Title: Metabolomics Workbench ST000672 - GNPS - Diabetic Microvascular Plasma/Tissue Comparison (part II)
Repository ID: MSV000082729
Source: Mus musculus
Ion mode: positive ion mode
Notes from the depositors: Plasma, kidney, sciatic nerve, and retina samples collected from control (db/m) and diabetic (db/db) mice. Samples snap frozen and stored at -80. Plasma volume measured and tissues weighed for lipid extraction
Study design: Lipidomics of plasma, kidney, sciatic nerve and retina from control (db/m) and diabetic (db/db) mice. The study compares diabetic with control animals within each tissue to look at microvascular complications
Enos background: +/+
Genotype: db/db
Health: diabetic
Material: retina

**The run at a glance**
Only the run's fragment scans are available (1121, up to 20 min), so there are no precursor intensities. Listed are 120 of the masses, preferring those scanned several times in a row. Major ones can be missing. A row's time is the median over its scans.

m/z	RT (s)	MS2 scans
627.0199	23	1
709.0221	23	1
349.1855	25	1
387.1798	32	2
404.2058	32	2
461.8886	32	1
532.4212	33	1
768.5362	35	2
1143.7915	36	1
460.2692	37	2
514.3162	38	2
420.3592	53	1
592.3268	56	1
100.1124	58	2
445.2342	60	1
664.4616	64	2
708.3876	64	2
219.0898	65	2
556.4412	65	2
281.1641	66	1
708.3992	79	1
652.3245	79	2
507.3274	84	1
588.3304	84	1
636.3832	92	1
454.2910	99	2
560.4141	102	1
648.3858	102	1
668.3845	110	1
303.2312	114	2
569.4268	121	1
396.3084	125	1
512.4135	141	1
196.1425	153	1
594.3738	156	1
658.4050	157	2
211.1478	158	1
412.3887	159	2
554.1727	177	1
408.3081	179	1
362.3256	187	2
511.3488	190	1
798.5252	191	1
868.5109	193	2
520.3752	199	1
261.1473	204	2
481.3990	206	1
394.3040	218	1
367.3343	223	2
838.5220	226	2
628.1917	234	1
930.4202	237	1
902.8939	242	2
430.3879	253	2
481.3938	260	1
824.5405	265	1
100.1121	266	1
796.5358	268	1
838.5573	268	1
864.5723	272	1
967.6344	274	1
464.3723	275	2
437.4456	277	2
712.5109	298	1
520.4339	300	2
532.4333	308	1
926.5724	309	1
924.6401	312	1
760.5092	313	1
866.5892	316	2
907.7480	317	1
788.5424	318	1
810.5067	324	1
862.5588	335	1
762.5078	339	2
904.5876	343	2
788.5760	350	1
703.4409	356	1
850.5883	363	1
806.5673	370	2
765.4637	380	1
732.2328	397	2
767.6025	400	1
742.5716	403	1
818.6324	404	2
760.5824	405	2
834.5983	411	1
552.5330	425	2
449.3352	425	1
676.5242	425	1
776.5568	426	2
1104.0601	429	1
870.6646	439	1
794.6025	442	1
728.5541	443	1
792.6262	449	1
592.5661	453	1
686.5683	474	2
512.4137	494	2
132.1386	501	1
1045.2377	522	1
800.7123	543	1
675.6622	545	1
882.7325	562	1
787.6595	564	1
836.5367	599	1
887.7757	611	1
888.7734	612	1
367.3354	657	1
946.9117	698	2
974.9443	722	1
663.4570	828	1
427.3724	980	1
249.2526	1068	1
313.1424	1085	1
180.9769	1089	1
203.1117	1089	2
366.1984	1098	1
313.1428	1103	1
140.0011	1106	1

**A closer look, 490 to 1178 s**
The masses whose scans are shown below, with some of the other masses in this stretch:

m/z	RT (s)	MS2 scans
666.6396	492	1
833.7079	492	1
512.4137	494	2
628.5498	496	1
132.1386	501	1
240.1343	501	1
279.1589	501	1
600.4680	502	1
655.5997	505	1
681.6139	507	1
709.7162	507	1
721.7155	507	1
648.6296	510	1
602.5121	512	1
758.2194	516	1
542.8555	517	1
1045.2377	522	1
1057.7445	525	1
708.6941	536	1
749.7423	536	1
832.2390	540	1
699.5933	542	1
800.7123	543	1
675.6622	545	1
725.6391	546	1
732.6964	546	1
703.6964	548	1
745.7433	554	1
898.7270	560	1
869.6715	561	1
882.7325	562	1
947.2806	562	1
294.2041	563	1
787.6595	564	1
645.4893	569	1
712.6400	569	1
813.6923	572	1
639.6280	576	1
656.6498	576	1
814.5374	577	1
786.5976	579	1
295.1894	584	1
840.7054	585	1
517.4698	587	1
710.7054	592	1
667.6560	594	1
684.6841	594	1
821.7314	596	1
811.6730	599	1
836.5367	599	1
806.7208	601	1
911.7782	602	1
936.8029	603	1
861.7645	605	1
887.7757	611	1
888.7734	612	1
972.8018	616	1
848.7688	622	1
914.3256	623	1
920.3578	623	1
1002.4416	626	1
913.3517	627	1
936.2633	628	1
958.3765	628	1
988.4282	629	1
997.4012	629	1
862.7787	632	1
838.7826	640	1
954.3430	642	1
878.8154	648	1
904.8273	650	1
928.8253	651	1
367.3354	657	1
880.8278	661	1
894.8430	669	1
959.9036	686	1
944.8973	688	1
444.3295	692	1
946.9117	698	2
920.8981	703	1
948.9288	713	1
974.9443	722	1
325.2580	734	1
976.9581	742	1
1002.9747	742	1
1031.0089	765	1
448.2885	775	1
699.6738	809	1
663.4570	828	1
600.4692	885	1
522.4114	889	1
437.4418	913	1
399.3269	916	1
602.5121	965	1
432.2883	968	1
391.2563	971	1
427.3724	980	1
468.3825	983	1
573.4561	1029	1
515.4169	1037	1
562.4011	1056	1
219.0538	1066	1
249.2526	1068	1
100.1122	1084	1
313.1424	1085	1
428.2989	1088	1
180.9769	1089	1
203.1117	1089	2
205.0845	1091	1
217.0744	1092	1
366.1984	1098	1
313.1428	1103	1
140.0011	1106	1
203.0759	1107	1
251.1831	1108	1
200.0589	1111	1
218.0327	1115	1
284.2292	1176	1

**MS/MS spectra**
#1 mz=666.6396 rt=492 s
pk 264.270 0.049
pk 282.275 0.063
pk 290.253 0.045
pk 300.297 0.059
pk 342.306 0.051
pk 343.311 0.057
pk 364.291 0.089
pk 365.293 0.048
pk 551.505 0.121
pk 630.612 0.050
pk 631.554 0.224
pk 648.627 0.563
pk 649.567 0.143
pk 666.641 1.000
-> C42H84NO4+; most likely C42H83NO4 as [M+H]+. No structure assigned. A better scan would help confirm this. Estimated probability 0.92.
Annotated peaks: m/z 264.270 C18H34N+ | m/z 551.505 C35H67O4+ (C7H17N lost) | m/z 648.627 C42H82NO3+ (H2O lost) | m/z 666.641 precursor

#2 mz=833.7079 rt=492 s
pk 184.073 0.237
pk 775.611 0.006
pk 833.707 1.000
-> Likely the lipid SM 42:0;O3 (C47H97N2O7P, [M+H]+). A better scan would help confirm this. Estimated probability 0.76.
Annotated peaks: m/z 184.073 C5H15NO4P+ | m/z 833.707 precursor

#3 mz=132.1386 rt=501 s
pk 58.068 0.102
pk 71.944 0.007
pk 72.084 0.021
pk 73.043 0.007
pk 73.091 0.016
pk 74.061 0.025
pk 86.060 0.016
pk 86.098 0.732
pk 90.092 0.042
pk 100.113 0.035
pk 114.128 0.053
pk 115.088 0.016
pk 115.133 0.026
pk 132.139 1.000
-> Ion formula C7H18NO+; adduct and structure open. A better scan would help confirm this.

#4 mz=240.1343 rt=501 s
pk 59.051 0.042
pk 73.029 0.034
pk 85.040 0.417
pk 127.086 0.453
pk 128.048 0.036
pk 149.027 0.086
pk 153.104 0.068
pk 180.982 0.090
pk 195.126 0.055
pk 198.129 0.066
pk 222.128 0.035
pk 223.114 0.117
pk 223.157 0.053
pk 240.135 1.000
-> Fragments with one fitting formula: 85.040 C3H5N2O+, 73.029 C3H5O2+. Tentative formulas, best first: C11H18N3O3+ 0.48. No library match.

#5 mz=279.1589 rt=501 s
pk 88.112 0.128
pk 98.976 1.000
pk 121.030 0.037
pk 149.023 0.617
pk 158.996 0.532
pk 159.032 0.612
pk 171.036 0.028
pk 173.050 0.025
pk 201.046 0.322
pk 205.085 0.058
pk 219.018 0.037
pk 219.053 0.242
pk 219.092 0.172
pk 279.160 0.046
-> Likely calcium adduct ion: CaC10H27N2O4+. Estimated probability 0.73.

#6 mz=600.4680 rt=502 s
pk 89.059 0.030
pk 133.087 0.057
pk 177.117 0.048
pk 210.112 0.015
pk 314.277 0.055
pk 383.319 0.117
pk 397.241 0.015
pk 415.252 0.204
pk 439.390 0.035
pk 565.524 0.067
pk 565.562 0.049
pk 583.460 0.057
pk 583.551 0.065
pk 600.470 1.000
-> [M+NH4]+ of C30H62O10; a weak lead is Polidocanol, CCCCCCCCCCCCOCCOCCOCCOCCOCCOCCOCCOCCOCCO or something close to it.

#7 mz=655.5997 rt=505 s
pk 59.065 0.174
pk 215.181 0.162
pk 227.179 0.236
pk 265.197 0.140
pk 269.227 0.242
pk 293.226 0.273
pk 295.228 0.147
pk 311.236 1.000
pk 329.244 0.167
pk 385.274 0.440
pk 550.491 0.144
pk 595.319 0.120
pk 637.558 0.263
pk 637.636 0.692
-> No confident formula. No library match.

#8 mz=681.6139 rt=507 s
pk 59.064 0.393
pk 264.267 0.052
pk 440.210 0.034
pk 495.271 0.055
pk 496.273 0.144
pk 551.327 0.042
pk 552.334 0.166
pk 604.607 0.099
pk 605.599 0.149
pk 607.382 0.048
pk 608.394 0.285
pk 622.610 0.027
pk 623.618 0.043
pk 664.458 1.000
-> Ion formula C41H81N2O5+; adduct and structure open. Another ion of the same compound would help confirm this.

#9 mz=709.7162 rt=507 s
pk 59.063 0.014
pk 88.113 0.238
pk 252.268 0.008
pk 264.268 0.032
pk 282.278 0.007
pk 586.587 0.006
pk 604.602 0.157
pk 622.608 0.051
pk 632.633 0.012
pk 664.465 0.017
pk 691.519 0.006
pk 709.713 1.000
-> Fragments with one fitting formula: 88.113 C5H14N+. Tentative formulas, best first: C45H93N2O3+ 0.15. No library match.

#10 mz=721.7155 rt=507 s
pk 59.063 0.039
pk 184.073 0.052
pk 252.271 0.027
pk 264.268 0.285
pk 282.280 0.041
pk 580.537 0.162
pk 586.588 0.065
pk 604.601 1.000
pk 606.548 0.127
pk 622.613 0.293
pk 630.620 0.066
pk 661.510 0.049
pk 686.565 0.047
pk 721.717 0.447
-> Tentative formulas, best first: C46H93N2O3+ 0.37. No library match.

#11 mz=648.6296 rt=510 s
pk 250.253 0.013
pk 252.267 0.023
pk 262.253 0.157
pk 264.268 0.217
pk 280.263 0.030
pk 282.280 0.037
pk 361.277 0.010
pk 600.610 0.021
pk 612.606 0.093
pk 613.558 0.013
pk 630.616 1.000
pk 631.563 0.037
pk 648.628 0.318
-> C42H82NO3+; most likely C42H81NO3 as [M+H]+. No structure assigned. Estimated probability 0.98. Class: Sphingolipids.
Annotated peaks: m/z 262.253 C18H32N+ | m/z 264.268 C18H34N+ | m/z 612.606 C42H78NO+ (2 H2O lost) | m/z 630.616 C42H80NO2+ (H2O lost) | m/z 648.628 precursor

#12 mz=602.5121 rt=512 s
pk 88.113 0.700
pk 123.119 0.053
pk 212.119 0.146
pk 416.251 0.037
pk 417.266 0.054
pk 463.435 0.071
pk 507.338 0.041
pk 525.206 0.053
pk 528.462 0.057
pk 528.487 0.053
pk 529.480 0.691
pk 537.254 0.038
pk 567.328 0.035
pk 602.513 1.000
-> Ion formula probably C36H69NNaO4+. Another ion of the same compound would help confirm this. Estimated probability 0.52.
Annotated peaks: m/z 88.113 C5H14N+ | m/z 602.513 precursor

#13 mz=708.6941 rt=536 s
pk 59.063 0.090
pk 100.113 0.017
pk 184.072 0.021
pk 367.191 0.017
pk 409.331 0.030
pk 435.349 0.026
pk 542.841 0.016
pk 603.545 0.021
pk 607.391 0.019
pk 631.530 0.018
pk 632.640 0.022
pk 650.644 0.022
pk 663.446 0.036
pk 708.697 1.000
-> Fragments with one fitting formula: 100.113 C6H14N+. No confident formula. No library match.

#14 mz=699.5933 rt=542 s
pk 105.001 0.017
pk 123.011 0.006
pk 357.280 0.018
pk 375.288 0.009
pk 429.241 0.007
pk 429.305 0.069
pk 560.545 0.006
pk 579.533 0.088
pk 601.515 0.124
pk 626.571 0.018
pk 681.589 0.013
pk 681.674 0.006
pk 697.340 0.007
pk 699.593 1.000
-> Likely inorganic or metal-containing ion. Estimated probability 0.80.

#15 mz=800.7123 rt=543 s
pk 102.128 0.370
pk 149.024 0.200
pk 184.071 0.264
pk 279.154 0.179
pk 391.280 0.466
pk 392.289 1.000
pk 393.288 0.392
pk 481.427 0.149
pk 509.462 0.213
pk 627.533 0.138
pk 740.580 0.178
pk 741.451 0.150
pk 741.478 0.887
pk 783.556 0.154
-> Fragments with one fitting formula: 102.128 C6H16N+. No confident formula. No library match.

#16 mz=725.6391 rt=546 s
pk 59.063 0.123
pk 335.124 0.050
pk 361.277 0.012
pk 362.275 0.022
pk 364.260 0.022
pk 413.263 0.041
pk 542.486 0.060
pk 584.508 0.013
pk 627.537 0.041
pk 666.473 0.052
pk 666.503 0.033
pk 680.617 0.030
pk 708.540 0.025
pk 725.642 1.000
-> Ion formula C43H85N2O6+; adduct and structure open. Another ion of the same compound would help confirm this.

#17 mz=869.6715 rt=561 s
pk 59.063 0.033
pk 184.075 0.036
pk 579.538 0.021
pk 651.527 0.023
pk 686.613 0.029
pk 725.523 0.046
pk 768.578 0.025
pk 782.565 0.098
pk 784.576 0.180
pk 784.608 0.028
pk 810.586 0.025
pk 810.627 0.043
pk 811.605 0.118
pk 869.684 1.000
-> Ion formula probably C49H94N2O8P+. Estimated probability 0.56.
Annotated peaks: m/z 184.075 C12H10NO+ | m/z 725.523 C40H74N2O7P+ (C9H20O lost) | m/z 782.565 C44H81NO8P+ (C5H13N lost) | m/z 784.576 C43H81N2O8P+• | m/z 810.627 C46H87N2O7P+• | m/z 811.605 C46H86NO8P+• | m/z 869.684 precursor

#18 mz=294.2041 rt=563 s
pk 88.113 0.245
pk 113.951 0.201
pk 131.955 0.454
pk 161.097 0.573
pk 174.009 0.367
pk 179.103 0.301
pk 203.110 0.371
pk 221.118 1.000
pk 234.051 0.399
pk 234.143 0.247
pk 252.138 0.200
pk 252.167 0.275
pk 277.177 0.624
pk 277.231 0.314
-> Neutral losses: NH3 to 277.177. Fragments with one fitting formula: 88.113 C5H14N+. No confident formula. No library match.

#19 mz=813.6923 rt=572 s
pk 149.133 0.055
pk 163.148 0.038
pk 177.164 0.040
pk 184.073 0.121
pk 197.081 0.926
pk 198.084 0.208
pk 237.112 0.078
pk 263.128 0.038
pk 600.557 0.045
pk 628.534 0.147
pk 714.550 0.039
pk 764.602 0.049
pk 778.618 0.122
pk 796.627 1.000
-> Ion formula probably C50H94NaO6+. Another ion of the same compound would help confirm this.

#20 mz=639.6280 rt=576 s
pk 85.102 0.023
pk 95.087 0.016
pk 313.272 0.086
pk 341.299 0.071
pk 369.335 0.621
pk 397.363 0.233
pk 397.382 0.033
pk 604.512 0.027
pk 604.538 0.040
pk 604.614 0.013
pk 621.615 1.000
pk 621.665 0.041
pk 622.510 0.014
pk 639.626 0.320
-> Ion formula C41H83O4+; adduct and structure open. Estimated probability 1.00. Class: Glycerolipids.
Annotated peaks: m/z 313.272 C19H37O3+ | m/z 369.335 C23H45O3+ | m/z 621.615 C41H81O3+ (H2O lost) | m/z 639.626 precursor

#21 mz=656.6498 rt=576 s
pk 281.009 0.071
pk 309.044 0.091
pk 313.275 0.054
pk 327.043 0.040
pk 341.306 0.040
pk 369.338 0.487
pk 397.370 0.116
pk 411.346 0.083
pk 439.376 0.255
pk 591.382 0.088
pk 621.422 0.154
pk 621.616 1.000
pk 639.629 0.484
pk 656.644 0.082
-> Ion formula probably C41H86NO4+.
Annotated peaks: m/z 313.275 C19H37O3+ | m/z 621.616 C41H81O3+ (H2O + NH3 lost) | m/z 639.629 C41H83O4+ (NH3 lost)

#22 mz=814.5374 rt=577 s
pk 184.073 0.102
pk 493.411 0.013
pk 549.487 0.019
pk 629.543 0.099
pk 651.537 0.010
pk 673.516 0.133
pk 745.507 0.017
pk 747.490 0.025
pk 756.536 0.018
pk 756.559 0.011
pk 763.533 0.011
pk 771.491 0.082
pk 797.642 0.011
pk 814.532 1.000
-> Ion formula probably C45H78NNaO8P+. Estimated probability 0.82. Class: Glycerophospholipids.
Annotated peaks: m/z 651.537 C43H71O4+ (C2H7NNaO4P lost) | m/z 747.490 C41H73NaO8P+ (C4H5N lost) | m/z 763.533 C44H76O8P+ (CH2NNa lost) | m/z 771.491 C43H73NaO8P+ (C2H5N lost) | m/z 814.532 precursor

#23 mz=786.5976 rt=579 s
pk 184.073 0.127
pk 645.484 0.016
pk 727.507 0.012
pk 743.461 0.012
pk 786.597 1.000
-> Ion formula C44H85NO8P+; adduct and structure open. Estimated probability 0.95. Class: Glycerophospholipids.
Annotated peaks: m/z 184.073 C5H15NO4P+ | m/z 645.484 C36H70O7P+ (C8H15NO lost) | m/z 786.597 precursor

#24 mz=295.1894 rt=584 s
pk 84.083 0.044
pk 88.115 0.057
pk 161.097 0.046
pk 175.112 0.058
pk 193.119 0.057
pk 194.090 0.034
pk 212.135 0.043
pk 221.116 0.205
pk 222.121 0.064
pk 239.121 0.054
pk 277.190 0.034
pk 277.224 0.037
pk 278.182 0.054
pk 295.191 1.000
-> No confident formula. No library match.

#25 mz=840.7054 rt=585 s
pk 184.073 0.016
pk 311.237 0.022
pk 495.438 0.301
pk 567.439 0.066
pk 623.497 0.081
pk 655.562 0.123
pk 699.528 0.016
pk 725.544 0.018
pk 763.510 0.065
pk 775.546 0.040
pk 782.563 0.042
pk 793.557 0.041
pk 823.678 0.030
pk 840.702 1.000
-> Ion formula probably C53H94NO6+.
Annotated peaks: m/z 311.237 C22H31O+ | m/z 495.438 C31H59O4+ | m/z 567.439 C37H59O4+ | m/z 655.562 C43H75O4+ (C10H19NO2 lost) | m/z 823.678 C53H91O6+ (NH3 lost) | m/z 840.702 precursor

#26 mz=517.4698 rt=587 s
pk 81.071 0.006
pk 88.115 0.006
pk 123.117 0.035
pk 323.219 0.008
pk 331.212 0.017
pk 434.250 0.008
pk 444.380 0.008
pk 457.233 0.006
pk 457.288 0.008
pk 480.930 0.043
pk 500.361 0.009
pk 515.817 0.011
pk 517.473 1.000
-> Fragments with one fitting formula: 123.117 C9H15+, 81.071 C6H9+. No confident formula. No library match.

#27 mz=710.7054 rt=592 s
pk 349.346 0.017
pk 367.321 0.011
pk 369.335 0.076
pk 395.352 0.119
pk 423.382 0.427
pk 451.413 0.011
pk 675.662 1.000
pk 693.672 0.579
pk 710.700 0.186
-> Tentative: DG O-42:1 (C45H88O4, [M+NH4]+). (ether diacylglycerol).
Annotated peaks: m/z 349.346 C24H45O+ | m/z 367.321 C23H43O3+ | m/z 675.662 C45H87O3+ (H2O + NH3 lost) | m/z 710.700 precursor

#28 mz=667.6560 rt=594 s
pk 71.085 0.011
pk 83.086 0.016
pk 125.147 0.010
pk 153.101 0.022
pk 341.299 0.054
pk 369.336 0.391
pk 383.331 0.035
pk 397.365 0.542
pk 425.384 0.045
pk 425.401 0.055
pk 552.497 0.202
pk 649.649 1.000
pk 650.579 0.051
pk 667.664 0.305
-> Ion formula C43H87O4+; adduct and structure open. Estimated probability 0.97. Class: Glycerolipids.
Annotated peaks: m/z 369.336 C23H45O3+ | m/z 425.401 C27H53O3+ | m/z 649.649 C43H85O3+ (H2O lost) | m/z 667.664 precursor

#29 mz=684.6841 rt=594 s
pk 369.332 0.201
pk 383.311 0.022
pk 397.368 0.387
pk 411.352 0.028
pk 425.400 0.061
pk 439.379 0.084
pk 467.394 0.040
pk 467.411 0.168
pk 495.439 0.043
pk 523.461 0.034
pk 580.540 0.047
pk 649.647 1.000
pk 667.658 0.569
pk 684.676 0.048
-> Ion formula C43H90NO4+; adduct and structure open. Another ion of the same compound would help confirm this. Estimated probability 0.92.
Annotated peaks: m/z 649.647 C43H85O3+ (H2O + NH3 lost) | m/z 667.658 C43H87O4+ (NH3 lost)

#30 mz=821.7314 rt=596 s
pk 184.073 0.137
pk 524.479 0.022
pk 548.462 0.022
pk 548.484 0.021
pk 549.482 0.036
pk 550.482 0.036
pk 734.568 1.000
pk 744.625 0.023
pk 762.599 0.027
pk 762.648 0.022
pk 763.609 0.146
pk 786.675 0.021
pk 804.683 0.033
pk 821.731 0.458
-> Ion formula C50H97N2O6+; adduct and structure open. Another ion of the same compound would help confirm this. Some main peaks are unassigned, so the spectrum may be mixed.

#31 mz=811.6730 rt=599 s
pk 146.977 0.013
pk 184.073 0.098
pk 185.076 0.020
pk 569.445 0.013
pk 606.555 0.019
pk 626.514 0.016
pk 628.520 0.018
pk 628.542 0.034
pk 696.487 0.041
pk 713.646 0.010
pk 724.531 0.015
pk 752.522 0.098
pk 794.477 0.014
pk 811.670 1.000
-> C47H92N2O6P+; most likely C47H91N2O6P as [M+H]+. No structure assigned.

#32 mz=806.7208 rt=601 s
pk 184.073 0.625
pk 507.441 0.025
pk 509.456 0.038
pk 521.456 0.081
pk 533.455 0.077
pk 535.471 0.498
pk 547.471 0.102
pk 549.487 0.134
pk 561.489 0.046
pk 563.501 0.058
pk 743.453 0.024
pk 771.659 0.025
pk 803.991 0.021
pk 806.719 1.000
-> Lipid: TG 47:2 (C50H92O6, [M+NH4]+).
Annotated peaks: m/z 507.441 C32H59O4+ | m/z 509.456 C32H61O4+ | m/z 521.456 C33H61O4+ | m/z 533.455 C34H61O4+ | m/z 535.471 C34H63O4+ | m/z 547.471 C35H63O4+ | m/z 549.487 C35H65O4+ | m/z 561.489 C36H65O4+ | m/z 563.501 C36H67O4+ | m/z 806.719 precursor

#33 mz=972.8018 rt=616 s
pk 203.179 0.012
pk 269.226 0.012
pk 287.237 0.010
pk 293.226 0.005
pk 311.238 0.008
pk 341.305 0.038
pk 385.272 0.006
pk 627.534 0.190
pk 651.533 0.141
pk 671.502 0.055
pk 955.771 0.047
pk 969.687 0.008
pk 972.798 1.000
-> Lipid: TG 60:10 (C63H102O6, [M+NH4]+).
Annotated peaks: m/z 203.179 C15H23+ | m/z 269.226 C20H29+ | m/z 287.237 C20H31O+ | m/z 311.238 C22H31O+ | m/z 341.305 C21H41O3+ | m/z 627.534 C41H71O4+ | m/z 651.533 C43H71O4+ | m/z 671.502 C45H67O4+ | m/z 955.771 C63H103O6+ (NH3 lost) | m/z 972.798 precursor

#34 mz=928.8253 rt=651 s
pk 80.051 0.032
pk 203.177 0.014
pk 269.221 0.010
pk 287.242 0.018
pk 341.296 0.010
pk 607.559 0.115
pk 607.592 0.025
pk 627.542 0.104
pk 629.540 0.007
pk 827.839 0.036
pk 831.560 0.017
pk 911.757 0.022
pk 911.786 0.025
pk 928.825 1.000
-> Ion formula probably C59H110NO6+. A better scan would help confirm this.

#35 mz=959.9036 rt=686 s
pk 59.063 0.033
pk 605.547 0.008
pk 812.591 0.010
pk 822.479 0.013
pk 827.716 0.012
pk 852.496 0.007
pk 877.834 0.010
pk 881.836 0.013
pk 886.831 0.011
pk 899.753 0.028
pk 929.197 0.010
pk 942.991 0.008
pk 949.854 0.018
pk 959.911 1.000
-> Ion formula probably C61H119N2O5+. Another ion of the same compound would help confirm this.

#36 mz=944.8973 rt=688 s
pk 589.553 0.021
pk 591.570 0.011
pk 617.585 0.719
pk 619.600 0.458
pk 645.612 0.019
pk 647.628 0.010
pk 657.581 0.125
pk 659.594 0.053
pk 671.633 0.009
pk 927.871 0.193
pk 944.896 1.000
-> C61H118NO5+; most likely C61H114O5 as [M+NH4]+. No structure assigned. Estimated probability 0.98. Class: Glycerolipids.
Annotated peaks: m/z 617.585 C41H77O3+ | m/z 619.600 C41H79O3+ | m/z 659.594 C43H79O4+ | m/z 927.871 C61H115O5+ (NH3 lost) | m/z 944.896 precursor

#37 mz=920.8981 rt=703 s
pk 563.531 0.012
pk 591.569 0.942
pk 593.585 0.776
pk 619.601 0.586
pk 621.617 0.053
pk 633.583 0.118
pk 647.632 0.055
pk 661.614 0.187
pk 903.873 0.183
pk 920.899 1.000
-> C59H118NO5+; most likely C59H114O5 as [M+NH4]+. No structure assigned. Estimated probability 0.97. Class: Glycerolipids.
Annotated peaks: m/z 591.569 C39H75O3+ | m/z 593.585 C39H77O3+ | m/z 619.601 C41H79O3+ | m/z 621.617 C41H81O3+ | m/z 647.632 C43H83O3+ | m/z 903.873 C59H115O5+ (NH3 lost) | m/z 920.899 precursor

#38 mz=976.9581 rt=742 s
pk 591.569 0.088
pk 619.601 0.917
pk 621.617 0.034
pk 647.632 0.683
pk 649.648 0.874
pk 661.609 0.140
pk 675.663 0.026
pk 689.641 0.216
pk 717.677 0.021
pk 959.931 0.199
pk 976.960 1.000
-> Ion formula probably C63H126NO5+.
Annotated peaks: m/z 591.569 C39H75O3+ | m/z 619.601 C41H79O3+ | m/z 647.632 C43H83O3+ | m/z 649.648 C43H85O3+ | m/z 959.931 C63H123O5+ (NH3 lost) | m/z 976.960 precursor

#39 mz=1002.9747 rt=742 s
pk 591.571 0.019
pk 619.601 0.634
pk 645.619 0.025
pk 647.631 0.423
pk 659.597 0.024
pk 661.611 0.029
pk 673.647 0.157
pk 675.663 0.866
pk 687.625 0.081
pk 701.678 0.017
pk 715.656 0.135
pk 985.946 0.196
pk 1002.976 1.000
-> C65H128NO5+; most likely C65H124O5 as [M+NH4]+. No structure assigned. Estimated probability 0.93. Class: Glycerolipids.
Annotated peaks: m/z 619.601 C41H79O3+ | m/z 647.631 C43H83O3+ | m/z 673.647 C45H85O3+ | m/z 675.663 C45H87O3+ | m/z 985.946 C65H125O5+ (NH3 lost) | m/z 1002.976 precursor

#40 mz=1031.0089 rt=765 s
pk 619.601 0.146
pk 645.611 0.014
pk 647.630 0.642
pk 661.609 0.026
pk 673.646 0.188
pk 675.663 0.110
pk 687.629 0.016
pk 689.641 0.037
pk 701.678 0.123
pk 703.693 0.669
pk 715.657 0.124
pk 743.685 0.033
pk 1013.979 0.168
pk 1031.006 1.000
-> C67H132NO5+; most likely C67H128O5 as [M+NH4]+. No structure assigned. Estimated probability 0.91. Class: Glycerolipids.
Annotated peaks: m/z 619.601 C41H79O3+ | m/z 647.630 C43H83O3+ | m/z 673.646 C45H85O3+ | m/z 675.663 C45H87O3+ | m/z 689.641 C45H85O4+ | m/z 701.678 C47H89O3+ | m/z 703.693 C47H91O3+ | m/z 1013.979 C67H129O5+ (NH3 lost) | m/z 1031.006 precursor

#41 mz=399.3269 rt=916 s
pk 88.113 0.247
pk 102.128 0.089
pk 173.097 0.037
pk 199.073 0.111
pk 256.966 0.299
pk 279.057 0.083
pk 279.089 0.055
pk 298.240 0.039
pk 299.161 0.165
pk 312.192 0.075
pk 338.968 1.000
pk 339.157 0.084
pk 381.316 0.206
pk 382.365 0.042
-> Neutral losses: H2O to 381.316. Fragments with one fitting formula: 102.128 C6H16N+. No confident formula. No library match.

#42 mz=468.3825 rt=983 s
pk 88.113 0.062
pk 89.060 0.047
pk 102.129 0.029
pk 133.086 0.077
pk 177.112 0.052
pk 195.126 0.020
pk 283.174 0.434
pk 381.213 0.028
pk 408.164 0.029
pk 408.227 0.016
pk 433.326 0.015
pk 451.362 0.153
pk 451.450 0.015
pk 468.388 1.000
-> Fragments with one fitting formula: 133.086 C6H13O3+, 102.129 C6H16N+, 89.060 C4H9O2+, 88.113 C5H14N+. Commonly read as 133.086 (polyethylene glycol unit), though other structures fit. No confident formula. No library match.

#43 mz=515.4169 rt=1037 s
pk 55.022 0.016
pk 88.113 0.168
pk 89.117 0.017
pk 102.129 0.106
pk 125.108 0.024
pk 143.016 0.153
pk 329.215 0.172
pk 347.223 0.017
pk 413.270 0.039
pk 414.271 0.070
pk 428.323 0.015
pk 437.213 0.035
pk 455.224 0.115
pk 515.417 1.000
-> Fragments with one fitting formula: 125.108 C7H13N2+, 102.129 C6H16N+, 88.113 C5H14N+. No confident formula. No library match.

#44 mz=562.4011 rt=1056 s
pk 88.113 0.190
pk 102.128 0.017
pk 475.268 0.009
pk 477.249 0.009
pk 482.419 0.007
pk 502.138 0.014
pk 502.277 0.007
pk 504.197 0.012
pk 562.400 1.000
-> Fragments with one fitting formula: 102.128 C6H16N+, 88.113 C5H14N+. Tentative formulas, best first: C40H52NO+ 0.17. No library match.

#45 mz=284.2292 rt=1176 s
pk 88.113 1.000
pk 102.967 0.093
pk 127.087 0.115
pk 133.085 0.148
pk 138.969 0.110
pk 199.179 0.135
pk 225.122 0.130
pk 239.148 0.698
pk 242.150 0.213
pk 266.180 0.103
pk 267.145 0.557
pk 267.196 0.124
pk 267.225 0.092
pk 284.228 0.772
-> No confident formula. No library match.

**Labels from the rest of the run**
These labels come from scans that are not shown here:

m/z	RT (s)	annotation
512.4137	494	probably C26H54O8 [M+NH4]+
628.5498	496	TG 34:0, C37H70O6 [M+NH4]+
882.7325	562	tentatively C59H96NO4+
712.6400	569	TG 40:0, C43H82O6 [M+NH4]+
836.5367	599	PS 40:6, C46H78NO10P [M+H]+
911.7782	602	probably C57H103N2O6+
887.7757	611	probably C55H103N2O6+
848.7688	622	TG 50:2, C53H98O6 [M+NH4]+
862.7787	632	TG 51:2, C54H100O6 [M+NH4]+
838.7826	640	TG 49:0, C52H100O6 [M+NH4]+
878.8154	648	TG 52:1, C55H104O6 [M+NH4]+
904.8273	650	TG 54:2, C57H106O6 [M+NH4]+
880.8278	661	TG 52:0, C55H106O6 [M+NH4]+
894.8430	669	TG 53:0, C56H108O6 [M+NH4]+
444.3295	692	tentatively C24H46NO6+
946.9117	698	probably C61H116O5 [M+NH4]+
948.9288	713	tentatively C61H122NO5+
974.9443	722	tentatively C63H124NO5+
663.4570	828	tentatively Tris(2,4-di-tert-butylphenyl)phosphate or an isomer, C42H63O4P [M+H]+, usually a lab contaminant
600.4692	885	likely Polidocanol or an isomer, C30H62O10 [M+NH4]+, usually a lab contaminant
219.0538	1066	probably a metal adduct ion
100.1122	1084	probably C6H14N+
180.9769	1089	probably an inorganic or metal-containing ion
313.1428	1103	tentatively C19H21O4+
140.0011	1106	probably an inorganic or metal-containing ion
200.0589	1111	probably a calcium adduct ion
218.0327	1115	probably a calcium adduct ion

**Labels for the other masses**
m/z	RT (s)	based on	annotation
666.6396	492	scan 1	probably C42H83NO4 [M+H]+
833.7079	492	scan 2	likely SM 42:0;O3, C47H97N2O7P [M+H]+
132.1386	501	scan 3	probably C7H18NO+
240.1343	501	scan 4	unassigned
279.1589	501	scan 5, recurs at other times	probably a calcium adduct ion (perhaps background, or a peak's tail)
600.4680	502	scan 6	tentatively Polidocanol or an isomer, C30H62O10 [M+NH4]+, usually a lab contaminant
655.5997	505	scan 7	unassigned
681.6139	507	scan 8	probably C41H81N2O5+
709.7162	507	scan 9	unassigned
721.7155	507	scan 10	unassigned
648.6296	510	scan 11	probably C42H81NO3 [M+H]+
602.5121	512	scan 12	tentatively C36H69NNaO4+
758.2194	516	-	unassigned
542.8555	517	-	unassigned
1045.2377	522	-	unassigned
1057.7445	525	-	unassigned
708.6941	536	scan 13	unassigned
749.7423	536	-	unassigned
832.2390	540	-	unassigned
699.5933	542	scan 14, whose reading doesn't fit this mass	unassigned
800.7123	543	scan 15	unassigned
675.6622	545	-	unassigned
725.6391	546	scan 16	probably C43H85N2O6+
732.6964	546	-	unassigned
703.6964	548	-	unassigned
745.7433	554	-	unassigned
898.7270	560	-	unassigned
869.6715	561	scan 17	tentatively C49H94N2O8P+
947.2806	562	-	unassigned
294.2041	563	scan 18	unassigned
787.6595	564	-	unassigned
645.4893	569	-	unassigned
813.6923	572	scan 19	tentatively C50H94NaO6+
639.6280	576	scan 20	C41H83O4+
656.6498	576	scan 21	tentatively C41H86NO4+
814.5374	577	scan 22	tentatively C45H78NNaO8P+
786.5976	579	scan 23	C44H85NO8P+
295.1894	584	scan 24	unassigned
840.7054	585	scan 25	tentatively C53H94NO6+
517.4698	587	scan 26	unassigned
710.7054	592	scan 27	tentatively DG O-42:1 or an isomer, C45H88O4 [M+NH4]+
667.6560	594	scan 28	C43H87O4+
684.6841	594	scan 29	probably C43H90NO4+
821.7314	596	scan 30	probably C50H97N2O6+ (the spectrum may be mixed)
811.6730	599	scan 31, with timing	probably C47H91N2O6P [M+H]+, though it may just be [M+Na]+ of the molecule that gives 806.7208 (TG 47:2)
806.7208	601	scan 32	TG 47:2, C50H92O6 [M+NH4]+
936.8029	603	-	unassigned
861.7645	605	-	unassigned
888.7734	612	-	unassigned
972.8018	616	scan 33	TG 60:10, C63H102O6 [M+NH4]+
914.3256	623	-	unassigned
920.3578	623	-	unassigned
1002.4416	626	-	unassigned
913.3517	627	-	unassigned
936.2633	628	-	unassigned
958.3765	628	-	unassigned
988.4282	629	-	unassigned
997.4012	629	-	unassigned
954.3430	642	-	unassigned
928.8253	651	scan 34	tentatively C59H110NO6+
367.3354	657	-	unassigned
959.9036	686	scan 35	tentatively C61H119N2O5+
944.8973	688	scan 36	probably C61H114O5 [M+NH4]+
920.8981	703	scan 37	probably C59H114O5 [M+NH4]+
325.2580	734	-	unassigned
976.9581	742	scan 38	tentatively C63H126NO5+
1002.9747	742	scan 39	probably C65H124O5 [M+NH4]+
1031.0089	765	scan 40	probably C67H128O5 [M+NH4]+
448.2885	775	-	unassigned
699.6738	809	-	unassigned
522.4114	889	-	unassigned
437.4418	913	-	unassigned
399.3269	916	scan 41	unassigned
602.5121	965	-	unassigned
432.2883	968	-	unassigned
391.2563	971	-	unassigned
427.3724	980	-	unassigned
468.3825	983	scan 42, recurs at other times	unassigned (perhaps background, or a peak's tail)
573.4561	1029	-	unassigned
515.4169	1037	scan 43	unassigned
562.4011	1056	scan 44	unassigned
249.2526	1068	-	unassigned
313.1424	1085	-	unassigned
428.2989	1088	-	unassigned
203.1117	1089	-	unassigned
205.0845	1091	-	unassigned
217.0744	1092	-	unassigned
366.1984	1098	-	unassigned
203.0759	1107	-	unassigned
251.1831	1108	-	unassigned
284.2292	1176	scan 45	unassigned